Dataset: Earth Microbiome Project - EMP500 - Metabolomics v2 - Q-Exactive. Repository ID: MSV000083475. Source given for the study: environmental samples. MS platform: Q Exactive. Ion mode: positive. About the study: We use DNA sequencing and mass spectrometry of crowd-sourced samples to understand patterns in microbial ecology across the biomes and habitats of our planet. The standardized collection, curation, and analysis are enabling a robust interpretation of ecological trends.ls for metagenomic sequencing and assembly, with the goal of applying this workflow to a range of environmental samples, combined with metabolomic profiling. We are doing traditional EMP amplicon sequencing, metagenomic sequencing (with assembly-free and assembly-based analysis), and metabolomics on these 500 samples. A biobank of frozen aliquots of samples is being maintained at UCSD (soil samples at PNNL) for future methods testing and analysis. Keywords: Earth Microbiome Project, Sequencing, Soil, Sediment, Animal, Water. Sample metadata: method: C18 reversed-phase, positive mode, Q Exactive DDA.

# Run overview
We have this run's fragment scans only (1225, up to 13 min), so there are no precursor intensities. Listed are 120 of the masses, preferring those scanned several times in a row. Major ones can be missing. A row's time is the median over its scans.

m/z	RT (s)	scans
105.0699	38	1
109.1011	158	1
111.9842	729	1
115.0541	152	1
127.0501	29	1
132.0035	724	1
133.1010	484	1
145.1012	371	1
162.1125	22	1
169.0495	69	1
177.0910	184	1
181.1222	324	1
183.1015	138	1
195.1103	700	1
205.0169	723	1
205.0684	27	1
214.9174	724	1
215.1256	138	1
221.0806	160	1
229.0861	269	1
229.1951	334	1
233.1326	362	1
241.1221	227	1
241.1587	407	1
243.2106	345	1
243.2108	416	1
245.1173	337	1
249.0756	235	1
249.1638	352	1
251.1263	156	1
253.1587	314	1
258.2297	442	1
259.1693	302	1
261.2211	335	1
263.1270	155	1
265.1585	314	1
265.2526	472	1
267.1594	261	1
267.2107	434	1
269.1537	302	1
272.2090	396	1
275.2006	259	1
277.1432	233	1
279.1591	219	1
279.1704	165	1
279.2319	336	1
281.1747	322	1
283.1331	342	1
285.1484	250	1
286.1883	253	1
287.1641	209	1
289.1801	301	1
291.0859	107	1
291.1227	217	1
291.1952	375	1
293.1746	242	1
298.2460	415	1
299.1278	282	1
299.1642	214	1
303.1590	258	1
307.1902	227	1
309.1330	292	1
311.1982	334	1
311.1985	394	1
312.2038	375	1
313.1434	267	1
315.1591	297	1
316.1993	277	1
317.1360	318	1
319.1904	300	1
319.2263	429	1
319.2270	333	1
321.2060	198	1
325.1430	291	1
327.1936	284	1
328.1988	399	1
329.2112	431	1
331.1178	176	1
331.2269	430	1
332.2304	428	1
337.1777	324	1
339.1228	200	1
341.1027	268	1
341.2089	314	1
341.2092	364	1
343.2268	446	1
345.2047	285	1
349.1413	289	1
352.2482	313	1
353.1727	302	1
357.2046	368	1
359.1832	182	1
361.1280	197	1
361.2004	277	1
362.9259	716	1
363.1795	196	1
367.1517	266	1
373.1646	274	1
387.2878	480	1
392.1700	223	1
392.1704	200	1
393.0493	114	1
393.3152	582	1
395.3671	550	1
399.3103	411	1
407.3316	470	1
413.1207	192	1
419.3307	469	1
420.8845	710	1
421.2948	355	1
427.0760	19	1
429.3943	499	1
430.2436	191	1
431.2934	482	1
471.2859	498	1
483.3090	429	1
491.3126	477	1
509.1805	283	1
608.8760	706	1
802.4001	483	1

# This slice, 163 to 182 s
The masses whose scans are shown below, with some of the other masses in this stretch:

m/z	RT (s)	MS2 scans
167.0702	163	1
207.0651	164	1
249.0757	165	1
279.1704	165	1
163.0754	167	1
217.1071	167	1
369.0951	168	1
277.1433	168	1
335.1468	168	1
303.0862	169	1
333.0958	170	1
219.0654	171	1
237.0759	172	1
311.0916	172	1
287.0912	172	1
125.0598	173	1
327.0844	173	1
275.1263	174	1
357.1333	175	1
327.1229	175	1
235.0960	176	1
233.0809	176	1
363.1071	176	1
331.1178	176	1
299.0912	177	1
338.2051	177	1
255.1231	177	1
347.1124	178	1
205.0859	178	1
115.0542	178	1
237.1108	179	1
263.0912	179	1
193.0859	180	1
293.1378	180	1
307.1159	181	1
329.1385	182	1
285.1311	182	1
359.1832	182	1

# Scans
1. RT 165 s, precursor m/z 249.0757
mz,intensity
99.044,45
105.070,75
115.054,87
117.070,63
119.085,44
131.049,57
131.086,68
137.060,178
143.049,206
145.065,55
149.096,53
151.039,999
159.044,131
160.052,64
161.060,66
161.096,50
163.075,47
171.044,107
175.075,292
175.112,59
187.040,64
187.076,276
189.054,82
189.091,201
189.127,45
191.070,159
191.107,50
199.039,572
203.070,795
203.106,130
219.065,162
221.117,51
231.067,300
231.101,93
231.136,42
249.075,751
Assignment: Likely formula C13H12O5 ([M+H]+, ion C13H13O5+).
Peak formulas, by exact mass:
m/z 99.044 C5H7O2+ (C8H6O3 lost)
m/z 105.070 C8H9+ (C5H4O5 lost)
m/z 115.054 C9H7+ (C4H6O5 lost)
m/z 117.070 C9H9+ (C4H4O5 lost)
m/z 119.085 C9H11+ (C4H2O5 lost)
m/z 131.049 C9H7O+ (C4H6O4 lost)
m/z 137.060 C8H9O2+ (C5H4O3 lost)
m/z 143.049 C10H7O+ (C3H6O4 lost)
m/z 145.065 C10H9O+ (C3H4O4 lost)
m/z 149.096 C10H13O+ (C3O4 lost)
m/z 151.039 C8H7O3+ (C5H6O2 lost)
m/z 159.044 C10H7O2+ (C3H6O3 lost)
m/z 161.060 C10H9O2+ (C3H4O3 lost)
m/z 161.096 C11H13O+ (C2O4 lost)
m/z 163.075 C10H11O2+ (C3H2O3 lost)
m/z 171.044 C11H7O2+ (C2H6O3 lost)
m/z 175.075 C11H11O2+ (C2H2O3 lost)
m/z 187.040 C11H7O3+ (C2H6O2 lost)
m/z 187.076 C12H11O2+ (CH2O3 lost)
m/z 189.054 C11H9O3+ (C2H4O2 lost)
m/z 191.070 C11H11O3+ (C2H2O2 lost)
m/z 199.039 C12H7O3+
m/z 203.070 C12H11O3+ (CH2O2 lost)
m/z 219.065 C12H11O4+ (CH2O lost)
m/z 249.075 C13H13O5+ (precursor)

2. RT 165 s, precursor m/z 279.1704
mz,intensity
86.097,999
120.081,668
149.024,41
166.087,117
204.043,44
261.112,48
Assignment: [M+H]+ of C15H22N2O3; a weak lead is H-Leu-Phe-OH, CC(C)CC(N)C(=O)NC(Cc1ccccc1)C(=O)O or something close to it. Class: Carboxylic acids and derivatives.
Peak formulas, by exact mass:
m/z 86.097 C5H12N+ (C10H11NO3 lost)
m/z 120.081 C8H10N+ (C7H13NO3 lost)
m/z 149.024 C8H5O3+ (C7H18N2 lost)
m/z 166.087 C9H12NO2+ (C6H11NO lost)

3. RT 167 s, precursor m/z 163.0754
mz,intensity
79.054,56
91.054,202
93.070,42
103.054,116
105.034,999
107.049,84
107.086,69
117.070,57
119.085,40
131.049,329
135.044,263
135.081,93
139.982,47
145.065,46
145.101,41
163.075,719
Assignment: Ion formula C10H11O2+; adduct and structure open.
Peak formulas, by exact mass:
m/z 79.054 C6H7+ (C4H4O2 lost)
m/z 91.054 C7H7+ (C3H4O2 lost)
m/z 93.070 C7H9+ (C3H2O2 lost)
m/z 103.054 C8H7+ (C2H4O2 lost)
m/z 105.034 C7H5O+ (C3H6O lost)
m/z 107.049 C7H7O+ (C3H4O lost)
m/z 107.086 C8H11+ (C2O2 lost)
m/z 117.070 C9H9+ (CH2O2 lost)
m/z 119.085 C9H11+ (CO2 lost)
m/z 131.049 C9H7O+ (CH4O lost)
m/z 135.044 C8H7O2+ (C2H4 lost)
m/z 135.081 C9H11O+ (CO lost)
m/z 145.065 C10H9O+ (H2O lost)
m/z 163.075 C10H11O2+ (precursor)

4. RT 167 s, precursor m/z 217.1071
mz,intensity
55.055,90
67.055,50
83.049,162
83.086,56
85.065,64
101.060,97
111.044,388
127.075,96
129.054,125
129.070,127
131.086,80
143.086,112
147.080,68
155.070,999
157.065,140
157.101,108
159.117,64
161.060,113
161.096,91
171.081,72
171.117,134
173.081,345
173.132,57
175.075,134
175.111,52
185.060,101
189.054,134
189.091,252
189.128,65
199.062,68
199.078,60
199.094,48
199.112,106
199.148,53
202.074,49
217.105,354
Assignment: Tentative composition C10H17O5+.
Peak formulas, by exact mass:
m/z 55.055 C4H7+ (C6H10O5 lost)
m/z 67.055 C5H7+ (C5H10O5 lost)
m/z 83.049 C5H7O+ (C5H10O4 lost)
m/z 83.086 C6H11+ (C4H6O5 lost)
m/z 85.065 C5H9O+ (C5H8O4 lost)
m/z 101.060 C5H9O2+ (C5H8O3 lost)
m/z 111.044 C6H7O2+ (C4H10O3 lost)
m/z 127.075 C7H11O2+ (C3H6O3 lost)
m/z 129.054 C6H9O3+ (C4H8O2 lost)
m/z 155.070 C8H11O3+ (C2H6O2 lost)
m/z 173.081 C8H13O4+ (C2H4O lost)
m/z 217.105 C10H17O5+ (precursor)

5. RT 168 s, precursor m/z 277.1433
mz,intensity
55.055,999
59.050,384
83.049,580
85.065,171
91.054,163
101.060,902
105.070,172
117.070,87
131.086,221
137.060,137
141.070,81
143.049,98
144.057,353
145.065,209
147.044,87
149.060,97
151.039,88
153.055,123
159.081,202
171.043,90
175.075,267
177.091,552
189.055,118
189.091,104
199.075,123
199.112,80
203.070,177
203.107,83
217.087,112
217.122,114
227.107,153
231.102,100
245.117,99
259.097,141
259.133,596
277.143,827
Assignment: Ion formula C16H21O4+; adduct and structure open.
Peak formulas, by exact mass:
m/z 55.055 C4H7+
m/z 59.050 C3H7O+
m/z 83.049 C5H7O+ (C11H14O3 lost)
m/z 85.065 C5H9O+ (C11H12O3 lost)
m/z 91.054 C7H7+ (C9H14O4 lost)
m/z 101.060 C5H9O2+ (C11H12O2 lost)
m/z 105.070 C8H9+ (C8H12O4 lost)
m/z 117.070 C9H9+ (C7H12O4 lost)
m/z 137.060 C8H9O2+ (C8H12O2 lost)
m/z 141.070 C11H9+ (C5H12O4 lost)
m/z 143.049 C10H7O+ (C6H14O3 lost)
m/z 144.057 C10H8O+•
m/z 145.065 C10H9O+ (C6H12O3 lost)
m/z 147.044 C9H7O2+ (C7H14O2 lost)
m/z 149.060 C9H9O2+ (C7H12O2 lost)
m/z 151.039 C8H7O3+ (C8H14O lost)
m/z 153.055 C8H9O3+ (C8H12O lost)
m/z 159.081 C11H11O+ (C5H10O3 lost)
m/z 175.075 C11H11O2+ (C5H10O2 lost)
m/z 177.091 C11H13O2+ (C5H8O2 lost)
m/z 189.055 C11H9O3+ (C5H12O lost)
m/z 189.091 C12H13O2+ (C4H8O2 lost)
m/z 199.075 C13H11O2+
m/z 199.112 C14H15O+ (C2H6O3 lost)
m/z 203.070 C12H11O3+ (C4H10O lost)
m/z 203.107 C13H15O2+ (C3H6O2 lost)
m/z 217.087 C13H13O3+ (C3H8O lost)
m/z 217.122 C14H17O2+ (C2H4O2 lost)
m/z 227.107 C15H15O2+
m/z 231.102 C14H15O3+ (C2H6O lost)
m/z 245.117 C15H17O3+ (CH4O lost)
m/z 259.133 C16H19O3+ (H2O lost)
m/z 277.143 C16H21O4+ (precursor)

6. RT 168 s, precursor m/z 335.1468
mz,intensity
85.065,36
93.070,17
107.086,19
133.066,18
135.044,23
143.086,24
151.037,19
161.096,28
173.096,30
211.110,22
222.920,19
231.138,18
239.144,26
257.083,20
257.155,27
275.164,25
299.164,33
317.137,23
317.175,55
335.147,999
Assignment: Tentative composition C16H24NaO6+. This ion alone may not settle the call.

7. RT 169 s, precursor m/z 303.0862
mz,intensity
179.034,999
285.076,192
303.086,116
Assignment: Likely formula C16H14O6 ([M+H]+, ion C16H15O6+).
Peak formulas, by exact mass:
m/z 179.034 C9H7O4+ (C7H8O2 lost)
m/z 285.076 C16H13O5+ (H2O lost)
m/z 303.086 C16H15O6+ (precursor)
Candidates for C16H14O6 [M+H]+, with the chance of each:
Ascomfuran B, COc1cc(O)c2c(c1)C(=O)OC2c1c(O)cc(C)cc1O 0.19
Baishouwubenzophenone, CC(=O)c1ccc(O)c(C(=O)c2c(O)ccc(O)c2C)c1O 0.09
Thunberginol E, COc1ccc(C2Cc3cc(O)cc(O)c3C(=O)O2)cc1O 0.06
Moniliphenone, COC(=O)c1cccc(O)c1C(=O)c1c(O)cc(C)cc1O 0.04
COc1cc(O)cc2c1C(c1c(O)cc(C)cc1O)OC2=O (in silico) 0.04
other 0.58

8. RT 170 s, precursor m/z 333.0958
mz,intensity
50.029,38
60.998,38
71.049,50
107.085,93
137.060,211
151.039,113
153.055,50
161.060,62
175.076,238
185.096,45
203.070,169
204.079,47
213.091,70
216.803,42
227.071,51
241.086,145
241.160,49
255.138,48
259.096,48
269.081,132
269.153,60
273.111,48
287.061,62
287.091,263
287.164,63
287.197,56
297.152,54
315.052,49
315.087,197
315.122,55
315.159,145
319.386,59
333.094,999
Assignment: Mass differences fit CH2O2 to 287.091, CH2O2 + H2O to 269.081, C2H2O3 to 259.096. Candidate ion formulas, none certain: C17H17O7+ 0.80. The first would be C17H16O7 as [M+H]+. Assuming C17H17O7+: fragment formulas: 315.087 C17H15O6+, 287.091 C16H15O5+, 269.081 C16H13O4+, 259.096 C15H15O4+, 241.086 C15H13O3+, 227.071 C14H11O3+, 213.091 C14H13O2+, 203.070 C12H11O3+, 185.096 C13H13O+, 175.076 C11H11O2+, 161.060 C10H9O2+, 153.055 C8H9O3+, 151.039 C8H7O3+, 137.060 C8H9O2+, 107.085 C8H11+, 71.049 C4H7O+. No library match.

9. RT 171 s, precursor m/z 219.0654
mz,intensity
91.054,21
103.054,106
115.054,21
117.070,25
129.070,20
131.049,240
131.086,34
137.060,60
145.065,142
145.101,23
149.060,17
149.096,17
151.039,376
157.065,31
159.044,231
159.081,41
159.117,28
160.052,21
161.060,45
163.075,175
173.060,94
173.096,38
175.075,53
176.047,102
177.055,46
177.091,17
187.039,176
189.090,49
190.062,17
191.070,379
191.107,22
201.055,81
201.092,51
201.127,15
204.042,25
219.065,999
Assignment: Ion formula C12H11O4+; adduct and structure open.
Peak formulas, by exact mass:
m/z 91.054 C7H7+ (C5H4O4 lost)
m/z 103.054 C8H7+ (C4H4O4 lost)
m/z 115.054 C9H7+ (C3H4O4 lost)
m/z 117.070 C9H9+ (C3H2O4 lost)
m/z 129.070 C10H9+ (C2H2O4 lost)
m/z 131.049 C9H7O+ (C3H4O3 lost)
m/z 137.060 C8H9O2+ (C4H2O2 lost)
m/z 145.065 C10H9O+ (C2H2O3 lost)
m/z 149.060 C9H9O2+ (C3H2O2 lost)
m/z 151.039 C8H7O3+ (C4H4O lost)
m/z 157.065 C11H9O+ (CH2O3 lost)
m/z 159.044 C10H7O2+ (C2H4O2 lost)
m/z 161.060 C10H9O2+ (C2H2O2 lost)
m/z 163.075 C10H11O2+ (C2O2 lost)
m/z 173.060 C11H9O2+ (CH2O2 lost)
m/z 175.075 C11H11O2+ (CO2 lost)
m/z 176.047 C10H8O3+•
m/z 177.055 C10H9O3+ (C2H2O lost)
m/z 187.039 C11H7O3+ (CH4O lost)
m/z 191.070 C11H11O3+ (CO lost)
m/z 201.055 C12H9O3+ (H2O lost)
m/z 219.065 C12H11O4+ (precursor)

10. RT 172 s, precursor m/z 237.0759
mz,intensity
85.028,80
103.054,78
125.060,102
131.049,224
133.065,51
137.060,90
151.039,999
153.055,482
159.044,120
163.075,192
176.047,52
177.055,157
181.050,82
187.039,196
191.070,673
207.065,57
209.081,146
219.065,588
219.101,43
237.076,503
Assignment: Likely formula C12H12O5 ([M+H]+, ion C12H13O5+).
Peak formulas, by exact mass:
m/z 85.028 C4H5O2+ (C8H8O3 lost)
m/z 103.054 C8H7+ (C4H6O5 lost)
m/z 125.060 C7H9O2+ (C5H4O3 lost)
m/z 131.049 C9H7O+ (C3H6O4 lost)
m/z 133.065 C9H9O+ (C3H4O4 lost)
m/z 137.060 C8H9O2+ (C4H4O3 lost)
m/z 151.039 C8H7O3+ (C4H6O2 lost)
m/z 153.055 C8H9O3+ (C4H4O2 lost)
m/z 159.044 C10H7O2+ (C2H6O3 lost)
m/z 163.075 C10H11O2+ (C2H2O3 lost)
m/z 177.055 C10H9O3+ (C2H4O2 lost)
m/z 181.050 C9H9O4+ (C3H4O lost)
m/z 187.039 C11H7O3+
m/z 191.070 C11H11O3+ (CH2O2 lost)
m/z 207.065 C11H11O4+ (CH2O lost)
m/z 209.081 C11H13O4+ (CO lost)
m/z 219.065 C12H11O4+ (H2O lost)
m/z 237.076 C12H13O5+ (precursor)

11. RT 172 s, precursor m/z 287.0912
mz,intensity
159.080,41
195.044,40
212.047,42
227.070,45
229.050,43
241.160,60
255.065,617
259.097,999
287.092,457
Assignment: Ion formula C16H15O5+; adduct and structure open.
Peak formulas, by exact mass:
m/z 159.080 C11H11O+ (C5H4O4 lost)
m/z 195.044 C13H7O2+ (C3H8O3 lost)
m/z 227.070 C14H11O3+ (C2H4O2 lost)
m/z 229.050 C13H9O4+ (C3H6O lost)
m/z 255.065 C15H11O4+ (CH4O lost)
m/z 259.097 C15H15O4+ (CO lost)
m/z 287.092 C16H15O5+ (precursor)

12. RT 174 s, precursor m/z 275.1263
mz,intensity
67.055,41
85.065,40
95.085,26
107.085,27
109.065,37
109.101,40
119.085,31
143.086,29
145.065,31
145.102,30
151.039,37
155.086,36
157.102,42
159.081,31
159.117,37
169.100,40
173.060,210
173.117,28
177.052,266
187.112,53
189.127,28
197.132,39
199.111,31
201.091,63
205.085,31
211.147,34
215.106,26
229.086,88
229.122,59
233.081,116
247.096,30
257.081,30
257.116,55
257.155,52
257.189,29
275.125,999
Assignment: Tentative composition C14H20NaO4+. This ion alone may not settle the call.
Peak formulas, by exact mass:
m/z 67.055 C5H7+
m/z 85.065 C5H9O+ (C9H11NaO3 lost)
m/z 95.085 C7H11+ (C7H9NaO4 lost)
m/z 107.085 C8H11+ (C6H9NaO4 lost)
m/z 109.065 C7H9O+ (C7H11NaO3 lost)
m/z 109.101 C8H13+ (C6H7NaO4 lost)
m/z 119.085 C9H11+ (C5H9NaO4 lost)
m/z 143.086 C11H11+
m/z 145.065 C10H9O+
m/z 151.039 C8H7O3+ (C6H13NaO lost)
m/z 155.086 C12H11+
m/z 157.102 C12H13+
m/z 159.081 C11H11O+
m/z 169.100 C13H13+
m/z 173.060 C11H9O2+
m/z 173.117 C9H17O3+ (C5H3NaO lost)
m/z 177.052 C8H10NaO3+ (C6H10O lost)
m/z 187.112 C13H15O+
m/z 189.127 C13H17O+ (CH3NaO3 lost)
m/z 199.111 C14H15O+
m/z 201.091 C13H13O2+
m/z 205.085 C12H13O3+
m/z 215.106 C14H15O2+
m/z 275.125 C14H20NaO4+ (precursor)

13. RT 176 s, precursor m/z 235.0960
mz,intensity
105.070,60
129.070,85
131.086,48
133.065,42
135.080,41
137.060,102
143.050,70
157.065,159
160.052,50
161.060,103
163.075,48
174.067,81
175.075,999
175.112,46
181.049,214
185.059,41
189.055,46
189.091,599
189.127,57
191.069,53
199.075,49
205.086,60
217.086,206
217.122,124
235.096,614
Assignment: Ion formula C13H15O4+; adduct and structure open. A better scan would help confirm this.
Peak formulas, by exact mass:
m/z 105.070 C8H9+ (C5H6O4 lost)
m/z 129.070 C10H9+ (C3H6O4 lost)
m/z 133.065 C9H9O+ (C4H6O3 lost)
m/z 135.080 C9H11O+ (C4H4O3 lost)
m/z 137.060 C8H9O2+ (C5H6O2 lost)
m/z 143.050 C10H7O+ (C3H8O3 lost)
m/z 157.065 C11H9O+ (C2H6O3 lost)
m/z 161.060 C10H9O2+ (C3H6O2 lost)
m/z 163.075 C10H11O2+ (C3H4O2 lost)
m/z 175.075 C11H11O2+ (C2H4O2 lost)
m/z 181.049 C9H9O4+ (C4H6 lost)
m/z 185.059 C12H9O2+
m/z 189.055 C11H9O3+ (C2H6O lost)
m/z 189.091 C12H13O2+ (CH2O2 lost)
m/z 191.069 C11H11O3+ (C2H4O lost)
m/z 199.075 C13H11O2+ (2 H2O lost)
m/z 205.086 C12H13O3+ (CH2O lost)
m/z 217.086 C13H13O3+ (H2O lost)
m/z 235.096 C13H15O4+ (precursor)

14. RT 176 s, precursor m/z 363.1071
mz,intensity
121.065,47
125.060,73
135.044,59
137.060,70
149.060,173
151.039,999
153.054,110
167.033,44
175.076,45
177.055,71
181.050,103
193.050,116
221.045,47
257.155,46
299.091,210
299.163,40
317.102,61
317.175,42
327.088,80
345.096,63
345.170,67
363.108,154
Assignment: Likely formula C18H18O8 ([M+H]+, ion C18H19O8+).
Peak formulas, by exact mass:
m/z 121.065 C8H9O+
m/z 125.060 C7H9O2+
m/z 135.044 C8H7O2+
m/z 137.060 C8H9O2+
m/z 149.060 C9H9O2+
m/z 151.039 C8H7O3+
m/z 153.054 C8H9O3+
m/z 167.033 C8H7O4+ (C10H12O4 lost)
m/z 175.076 C11H11O2+ (C7H8O6 lost)
m/z 177.055 C10H9O3+ (C8H10O5 lost)
m/z 181.050 C9H9O4+ (C9H10O4 lost)
m/z 193.050 C10H9O4+ (C8H10O4 lost)
m/z 221.045 C11H9O5+ (C7H10O3 lost)
m/z 299.091 C17H15O5+ (CH2O2 + H2O lost)
m/z 317.102 C17H17O6+ (CH2O2 lost)
m/z 345.096 C18H17O7+ (H2O lost)
m/z 363.108 C18H19O8+ (precursor)

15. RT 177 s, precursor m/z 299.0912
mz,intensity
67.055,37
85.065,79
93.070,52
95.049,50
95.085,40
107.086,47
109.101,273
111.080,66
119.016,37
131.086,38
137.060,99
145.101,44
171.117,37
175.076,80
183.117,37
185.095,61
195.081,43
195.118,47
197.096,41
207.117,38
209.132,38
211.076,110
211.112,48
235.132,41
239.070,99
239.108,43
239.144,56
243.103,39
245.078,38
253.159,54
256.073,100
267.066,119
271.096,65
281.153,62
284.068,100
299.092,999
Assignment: Ion formula C17H15O5+; adduct and structure open.
Peak formulas, by exact mass:
m/z 67.055 C5H7+
m/z 85.065 C5H9O+
m/z 93.070 C7H9+
m/z 95.049 C6H7O+
m/z 137.060 C8H9O2+ (C9H6O3 lost)
m/z 175.076 C11H11O2+ (C6H4O3 lost)
m/z 183.117 C14H15+ (C3O5 lost)
m/z 185.095 C13H13O+ (C4H2O4 lost)
m/z 195.081 C14H11O+ (C3H4O4 lost)
m/z 197.096 C14H13O+ (C3H2O4 lost)
m/z 211.076 C14H11O2+ (C3H4O3 lost)
m/z 211.112 C15H15O+ (C2O4 lost)
m/z 239.070 C15H11O3+ (C2H4O2 lost)
m/z 256.073 C15H12O4+•
m/z 267.066 C16H11O4+ (CH4O lost)
m/z 271.096 C16H15O4+ (CO lost)
m/z 284.068 C16H12O5+•
m/z 299.092 C17H15O5+ (precursor)

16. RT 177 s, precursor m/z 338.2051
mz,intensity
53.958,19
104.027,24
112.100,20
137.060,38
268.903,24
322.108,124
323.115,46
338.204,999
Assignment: Ion formula C15H29N3NaO4+; adduct and structure open. A better scan would help confirm this.

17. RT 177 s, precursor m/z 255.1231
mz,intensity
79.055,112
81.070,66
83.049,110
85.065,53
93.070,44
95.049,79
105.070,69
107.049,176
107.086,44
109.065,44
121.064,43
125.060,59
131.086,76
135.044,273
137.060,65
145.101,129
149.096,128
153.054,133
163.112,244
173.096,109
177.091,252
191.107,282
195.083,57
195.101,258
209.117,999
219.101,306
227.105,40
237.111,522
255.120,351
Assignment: Likely formula C13H18O5 ([M+H]+, ion C13H19O5+).
Peak formulas, by exact mass:
m/z 79.055 C6H7+ (C7H12O5 lost)
m/z 81.070 C6H9+ (C7H10O5 lost)
m/z 83.049 C5H7O+ (C8H12O4 lost)
m/z 85.065 C5H9O+ (C8H10O4 lost)
m/z 93.070 C7H9+ (C6H10O5 lost)
m/z 95.049 C6H7O+ (C7H12O4 lost)
m/z 105.070 C8H9+ (C5H10O5 lost)
m/z 107.049 C7H7O+ (C6H12O4 lost)
m/z 107.086 C8H11+ (C5H8O5 lost)
m/z 109.065 C7H9O+ (C6H10O4 lost)
m/z 121.064 C8H9O+ (C5H10O4 lost)
m/z 125.060 C7H9O2+ (C6H10O3 lost)
m/z 135.044 C8H7O2+ (C5H12O3 lost)
m/z 137.060 C8H9O2+ (C5H10O3 lost)
m/z 149.096 C10H13O+ (C3H6O4 lost)
m/z 153.054 C8H9O3+ (C5H10O2 lost)
m/z 163.112 C11H15O+ (C2H4O4 lost)
m/z 173.096 C12H13O+
m/z 177.091 C11H13O2+ (C2H6O3 lost)
m/z 191.107 C12H15O2+ (CH2O2 + H2O lost)
m/z 195.101 C11H15O3+ (C2H4O2 lost)
m/z 209.117 C12H17O3+ (CH2O2 lost)
m/z 219.101 C13H15O3+ (2 H2O lost)
m/z 237.111 C13H17O4+ (H2O lost)
m/z 255.120 C13H19O5+ (precursor)
Candidates for C13H18O5 [M+H]+, with the chance of each:
CC(=O)C(CC(=O)O)C1=C(O)CC(C)(C)CC1=O 0.17
3,4-dimethyl-5-carboxyethyl-2-furanbutanoic acid, Cc1c(CCCC(=O)O)oc(CCC(=O)O)c1C 0.05
4-methyl-5-carboxyethyl-2-furanpentanoic acid, Cc1cc(CCCCC(=O)O)oc1CCC(=O)O 0.04
other 0.74

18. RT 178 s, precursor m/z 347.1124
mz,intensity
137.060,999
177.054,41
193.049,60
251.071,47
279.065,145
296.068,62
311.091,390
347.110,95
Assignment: Tentative composition C18H19O7+. This ion alone may not settle the call.
Peak formulas, by exact mass:
m/z 137.060 C8H9O2+
m/z 177.054 C10H9O3+ (C8H10O4 lost)
m/z 193.049 C10H9O4+ (C8H10O3 lost)
m/z 251.071 C16H11O3+
m/z 279.065 C17H11O4+
m/z 311.091 C18H15O5+ (2 H2O lost)
m/z 347.110 C18H19O7+ (precursor)

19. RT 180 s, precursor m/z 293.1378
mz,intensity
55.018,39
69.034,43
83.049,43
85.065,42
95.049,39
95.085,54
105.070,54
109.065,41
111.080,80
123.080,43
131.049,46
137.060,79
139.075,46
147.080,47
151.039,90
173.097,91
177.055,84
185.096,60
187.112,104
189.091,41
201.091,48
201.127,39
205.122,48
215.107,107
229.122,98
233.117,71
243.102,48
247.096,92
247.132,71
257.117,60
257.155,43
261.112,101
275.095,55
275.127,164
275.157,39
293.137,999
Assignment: Ion formula C16H21O5+; adduct and structure open.
Peak formulas, by exact mass:
m/z 55.018 C3H3O+
m/z 69.034 C4H5O+
m/z 83.049 C5H7O+
m/z 85.065 C5H9O+
m/z 95.049 C6H7O+ (C10H14O4 lost)
m/z 95.085 C7H11+ (C9H10O5 lost)
m/z 105.070 C8H9+ (C8H12O5 lost)
m/z 109.065 C7H9O+ (C9H12O4 lost)
m/z 111.080 C7H11O+ (C9H10O4 lost)
m/z 123.080 C8H11O+ (C8H10O4 lost)
m/z 131.049 C9H7O+ (C7H14O4 lost)
m/z 137.060 C8H9O2+ (C8H12O3 lost)
m/z 139.075 C8H11O2+ (C8H10O3 lost)
m/z 147.080 C10H11O+ (C6H10O4 lost)
m/z 151.039 C8H7O3+ (C8H14O2 lost)
m/z 173.097 C12H13O+ (C4H8O4 lost)
m/z 177.055 C10H9O3+ (C6H12O2 lost)
m/z 185.096 C13H13O+ (C3H8O4 lost)
m/z 187.112 C13H15O+ (C3H6O4 lost)
m/z 189.091 C12H13O2+ (C4H8O3 lost)
m/z 201.091 C13H13O2+ (C3H8O3 lost)
m/z 201.127 C14H17O+ (C2H4O4 lost)
m/z 205.122 C13H17O2+ (C3H4O3 lost)
m/z 215.107 C14H15O2+ (C2H6O3 lost)
m/z 229.122 C15H17O2+ (CH2O2 + H2O lost)
m/z 233.117 C14H17O3+ (C2H4O2 lost)
m/z 243.102 C15H15O3+
m/z 247.096 C14H15O4+ (C2H6O lost)
m/z 247.132 C15H19O3+ (CH2O2 lost)
m/z 257.117 C16H17O3+ (2 H2O lost)
m/z 261.112 C15H17O4+ (CH4O lost)
m/z 275.127 C16H19O4+ (H2O lost)
m/z 293.137 C16H21O5+ (precursor)

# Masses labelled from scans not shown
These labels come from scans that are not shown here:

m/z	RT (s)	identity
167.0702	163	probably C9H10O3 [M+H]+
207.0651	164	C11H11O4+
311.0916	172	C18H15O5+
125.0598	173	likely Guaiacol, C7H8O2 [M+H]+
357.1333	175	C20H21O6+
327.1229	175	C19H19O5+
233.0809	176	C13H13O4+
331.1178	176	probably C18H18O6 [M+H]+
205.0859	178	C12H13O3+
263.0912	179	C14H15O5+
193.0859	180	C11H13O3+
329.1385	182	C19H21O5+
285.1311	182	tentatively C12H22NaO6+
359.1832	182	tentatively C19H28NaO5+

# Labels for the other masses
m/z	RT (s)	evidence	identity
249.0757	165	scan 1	probably C13H12O5 [M+H]+
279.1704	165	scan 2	tentatively H-Leu-Phe-OH or an isomer, C15H22N2O3 [M+H]+
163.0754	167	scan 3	C10H11O2+
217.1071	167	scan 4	tentatively C10H17O5+
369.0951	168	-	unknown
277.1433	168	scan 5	C16H21O4+
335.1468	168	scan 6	tentatively C16H24NaO6+
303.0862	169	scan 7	probably C16H14O6 [M+H]+
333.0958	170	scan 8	unknown
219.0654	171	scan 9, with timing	probably [M+H-H2O]+ of the molecule that gives 237.0759 (C12H12O5)
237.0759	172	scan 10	probably C12H12O5 [M+H]+
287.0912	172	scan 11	C16H15O5+
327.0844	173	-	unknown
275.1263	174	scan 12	tentatively C14H20NaO4+
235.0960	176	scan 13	probably C13H15O4+
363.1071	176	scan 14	probably C18H18O8 [M+H]+
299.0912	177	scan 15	C17H15O5+
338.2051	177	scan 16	probably C15H29N3NaO4+
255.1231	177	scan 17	probably C13H18O5 [M+H]+
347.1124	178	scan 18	tentatively C18H19O7+
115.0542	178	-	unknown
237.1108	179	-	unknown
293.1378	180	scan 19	C16H21O5+
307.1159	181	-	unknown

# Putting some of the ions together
- At 172 s, 2 masses probably come from one molecule, C12H12O5: 237.0759 [M+H]+ and 219.0654 [M+H-H2O]+.